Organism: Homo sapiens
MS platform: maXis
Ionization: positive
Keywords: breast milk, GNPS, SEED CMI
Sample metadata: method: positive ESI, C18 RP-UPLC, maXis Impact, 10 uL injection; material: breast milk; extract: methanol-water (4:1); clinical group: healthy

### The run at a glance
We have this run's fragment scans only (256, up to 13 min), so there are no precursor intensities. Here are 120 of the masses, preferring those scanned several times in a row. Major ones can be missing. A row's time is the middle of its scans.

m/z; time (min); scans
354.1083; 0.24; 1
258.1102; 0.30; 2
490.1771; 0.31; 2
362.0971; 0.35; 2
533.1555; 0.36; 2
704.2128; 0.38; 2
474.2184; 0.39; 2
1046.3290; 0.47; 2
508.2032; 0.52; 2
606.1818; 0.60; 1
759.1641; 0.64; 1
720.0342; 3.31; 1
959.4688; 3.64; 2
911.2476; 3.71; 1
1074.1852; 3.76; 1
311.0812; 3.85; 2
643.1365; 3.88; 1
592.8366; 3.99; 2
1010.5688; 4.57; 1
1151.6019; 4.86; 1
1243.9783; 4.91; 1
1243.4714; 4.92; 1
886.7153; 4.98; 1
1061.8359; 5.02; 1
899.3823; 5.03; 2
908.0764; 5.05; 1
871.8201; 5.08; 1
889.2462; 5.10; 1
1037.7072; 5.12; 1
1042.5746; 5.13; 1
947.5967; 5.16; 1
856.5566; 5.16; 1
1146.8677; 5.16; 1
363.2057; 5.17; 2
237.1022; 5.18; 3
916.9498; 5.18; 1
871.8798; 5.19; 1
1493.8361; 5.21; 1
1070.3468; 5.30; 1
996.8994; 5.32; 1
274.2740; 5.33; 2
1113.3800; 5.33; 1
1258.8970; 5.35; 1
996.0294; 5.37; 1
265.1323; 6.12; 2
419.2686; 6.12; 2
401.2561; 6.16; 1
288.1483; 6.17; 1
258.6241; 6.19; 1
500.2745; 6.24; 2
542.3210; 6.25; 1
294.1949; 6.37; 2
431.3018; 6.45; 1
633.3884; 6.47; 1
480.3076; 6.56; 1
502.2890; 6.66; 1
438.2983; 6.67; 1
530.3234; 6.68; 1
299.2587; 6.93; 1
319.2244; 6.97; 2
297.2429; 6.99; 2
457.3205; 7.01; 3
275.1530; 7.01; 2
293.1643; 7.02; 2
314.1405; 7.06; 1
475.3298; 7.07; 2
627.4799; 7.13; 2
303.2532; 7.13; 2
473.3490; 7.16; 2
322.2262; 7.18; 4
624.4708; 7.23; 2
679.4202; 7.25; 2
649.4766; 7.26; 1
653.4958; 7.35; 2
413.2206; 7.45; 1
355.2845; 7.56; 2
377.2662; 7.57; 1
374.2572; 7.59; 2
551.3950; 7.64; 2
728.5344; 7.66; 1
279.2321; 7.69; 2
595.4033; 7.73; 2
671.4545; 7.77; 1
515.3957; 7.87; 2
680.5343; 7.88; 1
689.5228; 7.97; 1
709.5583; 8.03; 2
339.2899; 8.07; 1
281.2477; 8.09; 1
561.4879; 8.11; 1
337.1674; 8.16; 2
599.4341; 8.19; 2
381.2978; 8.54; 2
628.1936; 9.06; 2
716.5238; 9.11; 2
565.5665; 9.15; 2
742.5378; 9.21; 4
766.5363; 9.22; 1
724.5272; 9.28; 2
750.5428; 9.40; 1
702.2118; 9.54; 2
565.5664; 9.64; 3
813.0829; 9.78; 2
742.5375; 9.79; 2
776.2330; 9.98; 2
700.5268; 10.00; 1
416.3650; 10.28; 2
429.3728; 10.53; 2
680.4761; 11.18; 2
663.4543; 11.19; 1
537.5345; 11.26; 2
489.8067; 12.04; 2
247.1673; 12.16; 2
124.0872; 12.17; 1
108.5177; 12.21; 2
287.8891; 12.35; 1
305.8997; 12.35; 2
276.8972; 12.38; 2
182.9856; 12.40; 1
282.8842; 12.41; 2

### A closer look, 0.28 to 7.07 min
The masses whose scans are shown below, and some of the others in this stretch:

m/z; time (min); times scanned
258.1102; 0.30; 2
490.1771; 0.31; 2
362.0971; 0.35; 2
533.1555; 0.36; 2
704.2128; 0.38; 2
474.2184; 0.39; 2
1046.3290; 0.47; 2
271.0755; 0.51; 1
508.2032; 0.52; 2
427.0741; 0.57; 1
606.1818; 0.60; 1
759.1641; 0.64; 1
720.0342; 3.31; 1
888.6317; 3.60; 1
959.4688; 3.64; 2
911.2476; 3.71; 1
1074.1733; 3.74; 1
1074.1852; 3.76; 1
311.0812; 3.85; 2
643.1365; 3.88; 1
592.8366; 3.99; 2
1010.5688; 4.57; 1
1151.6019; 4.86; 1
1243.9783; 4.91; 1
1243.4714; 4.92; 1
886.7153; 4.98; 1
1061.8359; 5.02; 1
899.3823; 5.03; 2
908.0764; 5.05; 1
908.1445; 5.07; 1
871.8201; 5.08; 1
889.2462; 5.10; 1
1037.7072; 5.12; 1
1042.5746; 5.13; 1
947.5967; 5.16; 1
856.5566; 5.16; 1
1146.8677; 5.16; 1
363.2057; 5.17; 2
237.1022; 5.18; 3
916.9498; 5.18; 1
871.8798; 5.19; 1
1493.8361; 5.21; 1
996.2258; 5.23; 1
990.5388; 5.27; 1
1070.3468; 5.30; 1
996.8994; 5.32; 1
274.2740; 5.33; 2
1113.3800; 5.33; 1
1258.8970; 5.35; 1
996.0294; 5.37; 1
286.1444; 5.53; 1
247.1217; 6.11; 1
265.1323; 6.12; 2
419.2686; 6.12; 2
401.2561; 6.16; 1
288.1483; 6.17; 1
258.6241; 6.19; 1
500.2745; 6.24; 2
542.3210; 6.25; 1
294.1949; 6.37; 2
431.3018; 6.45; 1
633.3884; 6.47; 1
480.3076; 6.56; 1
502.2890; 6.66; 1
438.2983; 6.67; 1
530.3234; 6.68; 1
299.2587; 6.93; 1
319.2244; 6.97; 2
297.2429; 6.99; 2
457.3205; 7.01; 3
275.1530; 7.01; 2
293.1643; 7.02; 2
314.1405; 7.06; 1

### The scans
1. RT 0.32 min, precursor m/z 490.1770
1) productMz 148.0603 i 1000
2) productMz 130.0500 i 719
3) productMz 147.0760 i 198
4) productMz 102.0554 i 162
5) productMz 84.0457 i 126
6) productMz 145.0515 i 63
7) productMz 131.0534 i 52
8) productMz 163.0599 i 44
Likely magnesium adduct ion: MgC17H30N4O11+. Estimated probability 0.56.

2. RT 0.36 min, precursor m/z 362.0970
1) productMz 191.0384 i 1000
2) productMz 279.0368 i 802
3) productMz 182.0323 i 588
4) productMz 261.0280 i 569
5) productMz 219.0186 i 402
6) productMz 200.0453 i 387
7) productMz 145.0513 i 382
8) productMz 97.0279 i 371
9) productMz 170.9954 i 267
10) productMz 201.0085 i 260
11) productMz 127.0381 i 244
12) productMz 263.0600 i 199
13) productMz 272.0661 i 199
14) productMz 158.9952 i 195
Mass differences fit C6H10O5 to 200.0453. Formula: undetermined. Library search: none.

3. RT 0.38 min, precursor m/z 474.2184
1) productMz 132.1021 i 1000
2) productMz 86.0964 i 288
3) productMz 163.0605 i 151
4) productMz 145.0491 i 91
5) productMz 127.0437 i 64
Small ions: 132.1021 C6H14NO2+, 86.0964 C5H12N+. Formula: undetermined. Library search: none.

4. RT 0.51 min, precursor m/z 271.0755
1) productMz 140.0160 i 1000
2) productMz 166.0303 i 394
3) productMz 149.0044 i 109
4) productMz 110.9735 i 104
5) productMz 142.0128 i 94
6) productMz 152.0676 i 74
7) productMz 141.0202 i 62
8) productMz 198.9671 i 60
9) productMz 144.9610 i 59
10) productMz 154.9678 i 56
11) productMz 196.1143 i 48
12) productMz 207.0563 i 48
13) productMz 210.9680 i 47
Likely formula C11H14N2O4S ([M+H]+, ion C11H15N2O4S+). A better scan would help confirm this. Estimated probability 0.88.
Peak formulas, by exact mass:
- 142.0128 C5H4NO4+
- 140.0160 C6H6NOS+
Possible structures for C11H14N2O4S [M+H]+ (probability):
- 3-(Cystein-S-yl)paracetamol, CC(=O)Nc1ccc(O)c(SCC(N)C(=O)O)c1, p=0.34
- O=C(O)C1COCCN1C(=O)CCc1cscn1, p=0.05
- O=C(O)C1CN(C(=O)CCc2cscn2)CCO1, p=0.03
- other, p=0.58

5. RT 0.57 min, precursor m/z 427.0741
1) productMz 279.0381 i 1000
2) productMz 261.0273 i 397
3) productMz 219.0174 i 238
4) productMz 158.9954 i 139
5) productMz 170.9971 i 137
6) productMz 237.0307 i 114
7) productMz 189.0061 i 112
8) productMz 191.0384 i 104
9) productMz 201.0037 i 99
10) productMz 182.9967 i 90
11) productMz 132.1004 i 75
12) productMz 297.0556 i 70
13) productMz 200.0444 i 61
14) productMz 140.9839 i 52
Candidate ion formulas, none certain: C16H19N4O6S2+, score 0.15. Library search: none.

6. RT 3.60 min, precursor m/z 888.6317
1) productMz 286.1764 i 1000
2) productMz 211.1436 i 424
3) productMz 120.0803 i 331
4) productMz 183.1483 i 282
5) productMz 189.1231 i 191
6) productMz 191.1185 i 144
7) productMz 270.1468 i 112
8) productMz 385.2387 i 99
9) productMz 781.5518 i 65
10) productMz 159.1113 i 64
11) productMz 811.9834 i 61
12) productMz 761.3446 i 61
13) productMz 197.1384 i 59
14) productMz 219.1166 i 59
Small ions: 120.0803 C8H10N+. Formula: undetermined. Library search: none.

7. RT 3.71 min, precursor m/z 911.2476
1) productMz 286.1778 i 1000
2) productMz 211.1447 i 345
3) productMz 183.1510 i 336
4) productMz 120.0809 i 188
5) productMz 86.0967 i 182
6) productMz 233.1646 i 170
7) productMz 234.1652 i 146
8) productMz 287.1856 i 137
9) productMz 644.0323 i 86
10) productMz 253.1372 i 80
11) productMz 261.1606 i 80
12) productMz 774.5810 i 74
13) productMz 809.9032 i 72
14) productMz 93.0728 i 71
Small ions: 120.0809 C8H10N+, 86.0967 C5H12N+. Formula: undetermined. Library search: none.

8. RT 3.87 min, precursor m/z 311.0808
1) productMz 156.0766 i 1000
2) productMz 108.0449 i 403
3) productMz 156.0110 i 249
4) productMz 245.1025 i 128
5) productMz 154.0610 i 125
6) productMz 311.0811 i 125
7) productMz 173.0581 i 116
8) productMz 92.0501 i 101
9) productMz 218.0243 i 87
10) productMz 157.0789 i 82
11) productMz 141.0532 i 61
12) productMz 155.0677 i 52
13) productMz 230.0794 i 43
Likely Sulfadimethoxine, COc1cc(NS(=O)(=O)c2ccc(N)cc2)nc(OC)n1 (C12H14N4O4S, [M+H]+). Estimated probability 0.78. Likely class: Benzene and substituted derivatives.
Peak formulas, by exact mass:
- 311.0811 C12H15N4O4S+ precursor
- 245.1025 C12H13N4O2+ loss of H2O2S
- 173.0581 C9H7N3O+•
- 156.0766 C6H10N3O2+
- 156.0110 C6H6NO2S+
- 154.0610 C6H8N3O2+
- 108.0449 C6H6NO+
- 92.0501 C6H6N+
Possible structures for C12H14N4O4S [M+H]+ (probability):
- Sulfadimethoxine, COc1cc(NS(=O)(=O)c2ccc(N)cc2)nc(OC)n1, p=0.78
- sulphamoprine, COc1cc(OC)nc(NS(=O)(=O)c2ccc(N)cc2)n1, p=0.09
- Sulfadoxine, COc1ncnc(NS(=O)(=O)c2ccc(N)cc2)c1OC, p=0.05
- other, p=0.08

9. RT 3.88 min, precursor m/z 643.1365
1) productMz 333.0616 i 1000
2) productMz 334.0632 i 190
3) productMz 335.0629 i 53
Elutes with scan 8, and together they fit one molecule, C12H14N4O4S, as [M+H]+ there and [2M+Na]+ here. The ion is then C24H28N8NaO8S2+.

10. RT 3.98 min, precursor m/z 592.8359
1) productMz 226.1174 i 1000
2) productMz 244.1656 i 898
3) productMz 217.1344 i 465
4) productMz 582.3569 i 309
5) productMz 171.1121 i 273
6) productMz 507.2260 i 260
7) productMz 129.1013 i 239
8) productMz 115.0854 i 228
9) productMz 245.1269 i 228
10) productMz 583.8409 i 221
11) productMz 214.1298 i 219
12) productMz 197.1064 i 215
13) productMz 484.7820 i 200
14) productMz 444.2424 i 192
Formula: undetermined. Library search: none.

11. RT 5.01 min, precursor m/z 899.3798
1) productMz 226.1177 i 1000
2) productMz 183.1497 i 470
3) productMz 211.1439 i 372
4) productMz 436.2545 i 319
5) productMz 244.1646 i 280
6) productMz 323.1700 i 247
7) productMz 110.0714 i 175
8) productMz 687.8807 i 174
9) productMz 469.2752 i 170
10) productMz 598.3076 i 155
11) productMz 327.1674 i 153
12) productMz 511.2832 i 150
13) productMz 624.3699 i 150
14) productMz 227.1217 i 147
Formula: undetermined. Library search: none.

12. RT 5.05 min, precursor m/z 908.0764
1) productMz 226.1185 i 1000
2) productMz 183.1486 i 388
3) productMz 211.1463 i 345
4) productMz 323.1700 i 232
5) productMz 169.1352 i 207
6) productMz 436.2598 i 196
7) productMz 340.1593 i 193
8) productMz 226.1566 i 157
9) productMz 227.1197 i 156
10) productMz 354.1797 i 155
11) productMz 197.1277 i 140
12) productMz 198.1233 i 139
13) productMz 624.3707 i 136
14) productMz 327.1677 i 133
Formula: undetermined. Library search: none.

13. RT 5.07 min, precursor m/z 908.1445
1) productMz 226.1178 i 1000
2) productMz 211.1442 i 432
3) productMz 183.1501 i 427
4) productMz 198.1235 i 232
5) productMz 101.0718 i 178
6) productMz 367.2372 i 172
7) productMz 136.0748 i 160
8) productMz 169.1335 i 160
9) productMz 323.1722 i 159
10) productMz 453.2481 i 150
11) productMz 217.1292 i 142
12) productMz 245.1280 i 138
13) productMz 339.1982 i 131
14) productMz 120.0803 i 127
Small ions: 120.0803 C8H10N+, 101.0718 C4H9N2O+. Formula: undetermined. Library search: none.

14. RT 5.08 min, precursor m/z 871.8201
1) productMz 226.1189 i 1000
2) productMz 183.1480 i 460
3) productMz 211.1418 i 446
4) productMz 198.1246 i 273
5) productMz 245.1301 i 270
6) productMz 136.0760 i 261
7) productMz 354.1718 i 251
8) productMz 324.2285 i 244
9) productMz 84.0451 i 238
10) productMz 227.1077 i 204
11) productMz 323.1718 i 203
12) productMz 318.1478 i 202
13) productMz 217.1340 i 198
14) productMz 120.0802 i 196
Small ions: 136.0760 C8H10NO+, 120.0802 C8H10N+, 84.0451 C4H6NO+. Formula: undetermined. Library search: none.

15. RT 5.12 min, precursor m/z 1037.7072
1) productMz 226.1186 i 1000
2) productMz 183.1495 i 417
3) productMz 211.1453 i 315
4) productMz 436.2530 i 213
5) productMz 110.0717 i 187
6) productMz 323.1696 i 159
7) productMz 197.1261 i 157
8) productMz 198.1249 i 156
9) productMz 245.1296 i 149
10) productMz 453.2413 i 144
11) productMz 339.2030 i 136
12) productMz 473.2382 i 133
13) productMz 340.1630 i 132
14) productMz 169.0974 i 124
Small ions: 169.0974 C8H13N2O2+. Formula: undetermined. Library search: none.

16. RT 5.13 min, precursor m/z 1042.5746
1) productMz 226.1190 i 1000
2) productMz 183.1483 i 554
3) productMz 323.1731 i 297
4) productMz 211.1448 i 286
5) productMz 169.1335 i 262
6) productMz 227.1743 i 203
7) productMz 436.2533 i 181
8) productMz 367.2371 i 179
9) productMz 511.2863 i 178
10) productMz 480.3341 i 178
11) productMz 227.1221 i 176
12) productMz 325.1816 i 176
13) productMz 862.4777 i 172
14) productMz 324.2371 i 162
Formula: undetermined. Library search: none.

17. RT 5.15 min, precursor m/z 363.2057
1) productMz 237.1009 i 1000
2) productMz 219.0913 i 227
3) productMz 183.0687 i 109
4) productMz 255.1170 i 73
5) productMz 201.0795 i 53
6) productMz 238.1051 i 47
Candidate ion formulas, none certain: C23H27N2O2+, score 0.49. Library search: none.

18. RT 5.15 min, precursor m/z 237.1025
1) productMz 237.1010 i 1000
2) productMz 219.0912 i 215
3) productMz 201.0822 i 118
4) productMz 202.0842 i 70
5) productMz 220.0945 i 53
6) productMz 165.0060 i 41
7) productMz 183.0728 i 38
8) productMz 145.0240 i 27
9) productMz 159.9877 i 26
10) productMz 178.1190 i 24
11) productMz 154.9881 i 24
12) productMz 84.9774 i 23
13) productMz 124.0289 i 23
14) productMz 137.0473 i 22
Tentative composition C15H13N2O+. A better scan would help confirm this.

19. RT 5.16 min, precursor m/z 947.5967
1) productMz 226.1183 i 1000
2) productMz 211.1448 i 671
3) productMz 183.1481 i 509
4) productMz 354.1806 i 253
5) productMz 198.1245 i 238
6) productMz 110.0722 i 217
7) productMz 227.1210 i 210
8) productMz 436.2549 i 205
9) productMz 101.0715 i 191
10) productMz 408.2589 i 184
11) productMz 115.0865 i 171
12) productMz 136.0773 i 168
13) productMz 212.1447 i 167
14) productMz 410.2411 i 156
Small ions: 115.0865 C5H11N2O+, 101.0715 C4H9N2O+. Formula: undetermined. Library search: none.

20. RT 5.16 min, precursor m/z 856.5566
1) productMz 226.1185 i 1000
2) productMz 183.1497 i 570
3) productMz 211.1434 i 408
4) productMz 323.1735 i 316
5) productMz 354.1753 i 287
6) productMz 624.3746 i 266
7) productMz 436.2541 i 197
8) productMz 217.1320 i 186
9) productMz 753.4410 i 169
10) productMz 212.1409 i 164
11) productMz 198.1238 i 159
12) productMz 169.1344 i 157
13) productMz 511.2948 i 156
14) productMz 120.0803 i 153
Small ions: 169.1344 C9H17N2O+, 120.0803 C8H10N+. Formula: undetermined. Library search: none.

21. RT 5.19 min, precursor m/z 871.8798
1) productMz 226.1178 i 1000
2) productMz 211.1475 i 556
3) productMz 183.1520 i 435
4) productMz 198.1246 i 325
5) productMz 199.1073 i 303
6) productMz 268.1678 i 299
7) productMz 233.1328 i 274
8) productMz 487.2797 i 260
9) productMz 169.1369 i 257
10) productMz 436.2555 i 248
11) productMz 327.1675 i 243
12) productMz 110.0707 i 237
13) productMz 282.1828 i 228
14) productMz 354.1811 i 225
Small ions: 110.0707 C5H8N3+. Formula: undetermined. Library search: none.

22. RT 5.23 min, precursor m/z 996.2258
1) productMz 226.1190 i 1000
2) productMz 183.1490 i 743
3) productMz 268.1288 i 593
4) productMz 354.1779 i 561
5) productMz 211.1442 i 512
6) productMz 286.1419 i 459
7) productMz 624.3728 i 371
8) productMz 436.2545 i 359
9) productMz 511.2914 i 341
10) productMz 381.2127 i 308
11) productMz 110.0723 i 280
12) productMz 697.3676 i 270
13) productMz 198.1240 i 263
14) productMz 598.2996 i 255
Formula: undetermined. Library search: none.

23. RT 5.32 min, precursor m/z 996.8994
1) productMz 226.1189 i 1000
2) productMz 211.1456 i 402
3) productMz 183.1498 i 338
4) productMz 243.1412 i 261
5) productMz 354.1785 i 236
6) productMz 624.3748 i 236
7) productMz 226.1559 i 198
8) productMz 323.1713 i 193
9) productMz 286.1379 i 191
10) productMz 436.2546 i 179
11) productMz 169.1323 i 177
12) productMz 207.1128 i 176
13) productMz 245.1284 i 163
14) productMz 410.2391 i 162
Tentative composition C64H118NO6+. A better scan would help confirm this.

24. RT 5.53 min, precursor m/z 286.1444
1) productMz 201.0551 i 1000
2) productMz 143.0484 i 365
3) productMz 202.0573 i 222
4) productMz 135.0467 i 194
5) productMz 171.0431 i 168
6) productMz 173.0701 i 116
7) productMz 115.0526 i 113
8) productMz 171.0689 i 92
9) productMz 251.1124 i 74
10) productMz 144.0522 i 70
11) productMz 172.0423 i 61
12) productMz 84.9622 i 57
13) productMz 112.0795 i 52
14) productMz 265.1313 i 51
The ion is C17H20NO3+. A better scan would help confirm this. Estimated probability 0.98.
Peak formulas, by exact mass:
- 201.0551 C12H9O3+ loss of C5H11N
- 171.0431 C11H7O2+
- 143.0484 C10H7O+

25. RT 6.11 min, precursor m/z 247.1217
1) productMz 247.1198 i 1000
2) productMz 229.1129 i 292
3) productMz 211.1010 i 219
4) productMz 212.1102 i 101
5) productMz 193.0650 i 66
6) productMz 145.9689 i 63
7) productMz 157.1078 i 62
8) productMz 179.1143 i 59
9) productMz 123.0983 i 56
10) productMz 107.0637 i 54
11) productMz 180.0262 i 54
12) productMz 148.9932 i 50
Mass differences fit 2 H2O to 211.1010. Small ions: 157.1078 C6H13N4O+. Formula: undetermined. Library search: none.

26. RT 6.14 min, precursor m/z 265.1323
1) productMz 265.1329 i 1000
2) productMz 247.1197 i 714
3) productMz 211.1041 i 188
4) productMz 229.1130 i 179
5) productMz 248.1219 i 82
Tentative composition C17H17N2O+. A better scan would help confirm this.

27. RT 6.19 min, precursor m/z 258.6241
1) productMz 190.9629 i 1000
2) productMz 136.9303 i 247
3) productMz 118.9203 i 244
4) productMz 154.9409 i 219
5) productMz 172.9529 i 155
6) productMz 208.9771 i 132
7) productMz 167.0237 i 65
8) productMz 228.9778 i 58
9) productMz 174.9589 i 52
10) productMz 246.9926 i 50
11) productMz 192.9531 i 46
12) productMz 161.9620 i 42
Likely inorganic or metal-containing ion. Estimated probability 0.80.

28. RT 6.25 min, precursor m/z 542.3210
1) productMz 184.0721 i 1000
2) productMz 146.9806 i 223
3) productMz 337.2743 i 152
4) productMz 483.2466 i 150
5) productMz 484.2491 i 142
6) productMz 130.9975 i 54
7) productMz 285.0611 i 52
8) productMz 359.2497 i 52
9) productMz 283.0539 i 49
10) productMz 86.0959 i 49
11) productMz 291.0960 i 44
Tentative composition C26H50NNaO7P+. Estimated probability 0.87.
Peak formulas, by exact mass:
- 483.2466 C23H41NaO7P+ loss of C3H9N
- 337.2743 C21H37O3+
- 291.0960 C10H21NaO6P+
- 86.0959 C5H12N+

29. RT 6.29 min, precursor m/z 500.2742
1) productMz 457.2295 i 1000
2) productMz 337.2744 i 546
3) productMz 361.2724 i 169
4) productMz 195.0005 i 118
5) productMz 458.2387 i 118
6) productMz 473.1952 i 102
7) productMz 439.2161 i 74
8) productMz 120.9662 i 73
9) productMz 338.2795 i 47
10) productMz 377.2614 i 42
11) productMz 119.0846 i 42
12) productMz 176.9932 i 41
The ion is C23H44NNaO7P+.

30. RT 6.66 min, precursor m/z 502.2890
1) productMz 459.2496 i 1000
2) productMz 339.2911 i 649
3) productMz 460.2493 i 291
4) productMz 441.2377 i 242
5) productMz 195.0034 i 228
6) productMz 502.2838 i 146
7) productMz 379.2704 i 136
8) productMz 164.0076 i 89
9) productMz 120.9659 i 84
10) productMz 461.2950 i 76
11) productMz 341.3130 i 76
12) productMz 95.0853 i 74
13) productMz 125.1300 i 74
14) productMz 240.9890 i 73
Likely the lipid LPE 18:1 (C23H46NO7P, [M+Na]+). Estimated probability 0.76.
Peak formulas, by exact mass:
- 459.2496 C21H41NaO7P+ loss of C2H5N
- 441.2377 C21H39NaO6P+ loss of C2H7NO
- 339.2911 C21H39O3+
- 195.0034 C3H9NaO6P+
- 164.0076 C2H8NNaO4P+
- 95.0853 C7H11+

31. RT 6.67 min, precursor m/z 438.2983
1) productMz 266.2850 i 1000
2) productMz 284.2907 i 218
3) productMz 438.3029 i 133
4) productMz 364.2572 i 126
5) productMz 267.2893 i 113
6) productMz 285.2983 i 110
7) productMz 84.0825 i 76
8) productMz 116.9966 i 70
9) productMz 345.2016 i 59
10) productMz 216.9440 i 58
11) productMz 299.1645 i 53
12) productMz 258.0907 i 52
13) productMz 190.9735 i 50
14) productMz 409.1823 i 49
A weak lead: LPE O-16:1, C21H44NO6P, [M+H]+. A better scan would help confirm this. Estimated probability 0.57.
Peak formulas, by exact mass:
- 438.3029 C21H45NO6P+ precursor
- 266.2850 C18H36N+

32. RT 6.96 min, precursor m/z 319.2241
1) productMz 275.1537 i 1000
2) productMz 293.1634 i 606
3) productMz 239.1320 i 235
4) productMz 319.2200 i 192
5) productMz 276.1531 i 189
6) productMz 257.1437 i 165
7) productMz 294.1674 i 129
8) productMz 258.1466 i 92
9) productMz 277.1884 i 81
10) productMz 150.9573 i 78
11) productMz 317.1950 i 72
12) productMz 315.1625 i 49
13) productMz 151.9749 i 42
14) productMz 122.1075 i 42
The ion is C18H32NaO3+. Another ion of the same compound would help confirm this. Much of the strong signal is not assigned to this ion.

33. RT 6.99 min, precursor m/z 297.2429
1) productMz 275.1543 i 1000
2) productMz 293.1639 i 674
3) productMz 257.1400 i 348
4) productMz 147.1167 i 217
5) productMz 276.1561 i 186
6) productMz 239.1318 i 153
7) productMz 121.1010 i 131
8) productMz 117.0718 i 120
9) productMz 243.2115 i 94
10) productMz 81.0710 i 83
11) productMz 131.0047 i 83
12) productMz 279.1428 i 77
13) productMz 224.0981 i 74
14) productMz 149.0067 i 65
Tentative composition C18H33O3+. Much of the strong signal is not assigned to this ion.

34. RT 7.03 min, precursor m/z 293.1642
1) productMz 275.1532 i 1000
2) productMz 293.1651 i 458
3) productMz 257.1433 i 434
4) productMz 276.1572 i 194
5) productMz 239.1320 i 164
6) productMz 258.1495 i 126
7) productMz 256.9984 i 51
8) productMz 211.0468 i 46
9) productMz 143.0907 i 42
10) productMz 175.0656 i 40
Mass differences fit H2O to 275.1532, 2 H2O to 257.1433, 3 H2O to 239.1320. Formula: undetermined. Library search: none.

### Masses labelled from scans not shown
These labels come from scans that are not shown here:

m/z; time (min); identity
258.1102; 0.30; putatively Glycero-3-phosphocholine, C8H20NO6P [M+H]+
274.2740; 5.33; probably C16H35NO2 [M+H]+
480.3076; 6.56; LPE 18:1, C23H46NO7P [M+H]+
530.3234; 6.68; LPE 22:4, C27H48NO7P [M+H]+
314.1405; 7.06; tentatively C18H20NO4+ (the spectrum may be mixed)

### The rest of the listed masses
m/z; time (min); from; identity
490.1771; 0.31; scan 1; probably a magnesium adduct ion
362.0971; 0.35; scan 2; unknown
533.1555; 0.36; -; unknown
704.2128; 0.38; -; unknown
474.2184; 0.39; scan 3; unknown
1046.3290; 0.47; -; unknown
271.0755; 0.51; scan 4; probably C11H14N2O4S [M+H]+
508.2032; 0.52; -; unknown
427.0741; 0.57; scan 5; unknown
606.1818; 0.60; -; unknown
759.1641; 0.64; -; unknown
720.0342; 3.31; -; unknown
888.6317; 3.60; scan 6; unknown
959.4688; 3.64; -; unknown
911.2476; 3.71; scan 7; unknown
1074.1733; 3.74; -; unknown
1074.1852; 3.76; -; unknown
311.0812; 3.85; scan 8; likely Sulfadimethoxine, C12H14N4O4S [M+H]+, often an added standard
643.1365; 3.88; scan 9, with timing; probably [2M+Na]+ of the molecule that gives 311.0812 (likely Sulfadimethoxine), often an added standard
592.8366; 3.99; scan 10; unknown
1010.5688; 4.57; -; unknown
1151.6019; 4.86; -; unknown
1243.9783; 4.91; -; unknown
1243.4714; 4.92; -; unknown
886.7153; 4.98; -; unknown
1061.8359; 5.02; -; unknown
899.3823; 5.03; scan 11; unknown
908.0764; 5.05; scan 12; unknown
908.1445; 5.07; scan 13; unknown
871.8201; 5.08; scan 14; unknown
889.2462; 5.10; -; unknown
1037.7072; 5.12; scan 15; unknown
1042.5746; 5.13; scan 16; unknown
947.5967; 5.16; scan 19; unknown
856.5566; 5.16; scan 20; unknown
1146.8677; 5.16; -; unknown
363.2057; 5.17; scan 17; unknown
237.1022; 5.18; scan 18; tentatively C15H13N2O+
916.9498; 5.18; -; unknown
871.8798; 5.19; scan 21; unknown
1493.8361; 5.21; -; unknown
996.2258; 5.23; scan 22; unknown
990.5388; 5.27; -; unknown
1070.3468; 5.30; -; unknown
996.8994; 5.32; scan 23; tentatively C64H118NO6+
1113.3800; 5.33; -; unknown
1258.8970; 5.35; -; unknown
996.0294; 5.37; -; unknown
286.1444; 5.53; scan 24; probably C17H20NO3+
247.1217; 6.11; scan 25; unknown
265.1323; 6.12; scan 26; tentatively C17H17N2O+
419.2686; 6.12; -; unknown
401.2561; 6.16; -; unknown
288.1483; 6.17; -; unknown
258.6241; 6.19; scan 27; probably an inorganic or metal-containing ion
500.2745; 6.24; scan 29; probably C23H44NNaO7P+
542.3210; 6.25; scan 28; tentatively C26H50NNaO7P+
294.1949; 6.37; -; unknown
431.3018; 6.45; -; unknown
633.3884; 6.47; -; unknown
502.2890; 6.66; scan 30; likely LPE 18:1, C23H46NO7P [M+Na]+
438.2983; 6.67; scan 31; tentatively LPE O-16:1, C21H44NO6P [M+H]+
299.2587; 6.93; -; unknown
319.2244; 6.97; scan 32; probably C18H32NaO3+ (the spectrum may be mixed)
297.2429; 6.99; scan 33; tentatively C18H33O3+ (the spectrum may be mixed)
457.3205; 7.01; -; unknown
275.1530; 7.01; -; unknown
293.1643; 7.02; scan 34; unknown

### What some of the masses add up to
- At 3.85 min, 2 masses probably come from one molecule, likely Sulfadimethoxine (C12H14N4O4S), often an added standard: 311.0812 [M+H]+ and 643.1365 [2M+Na]+.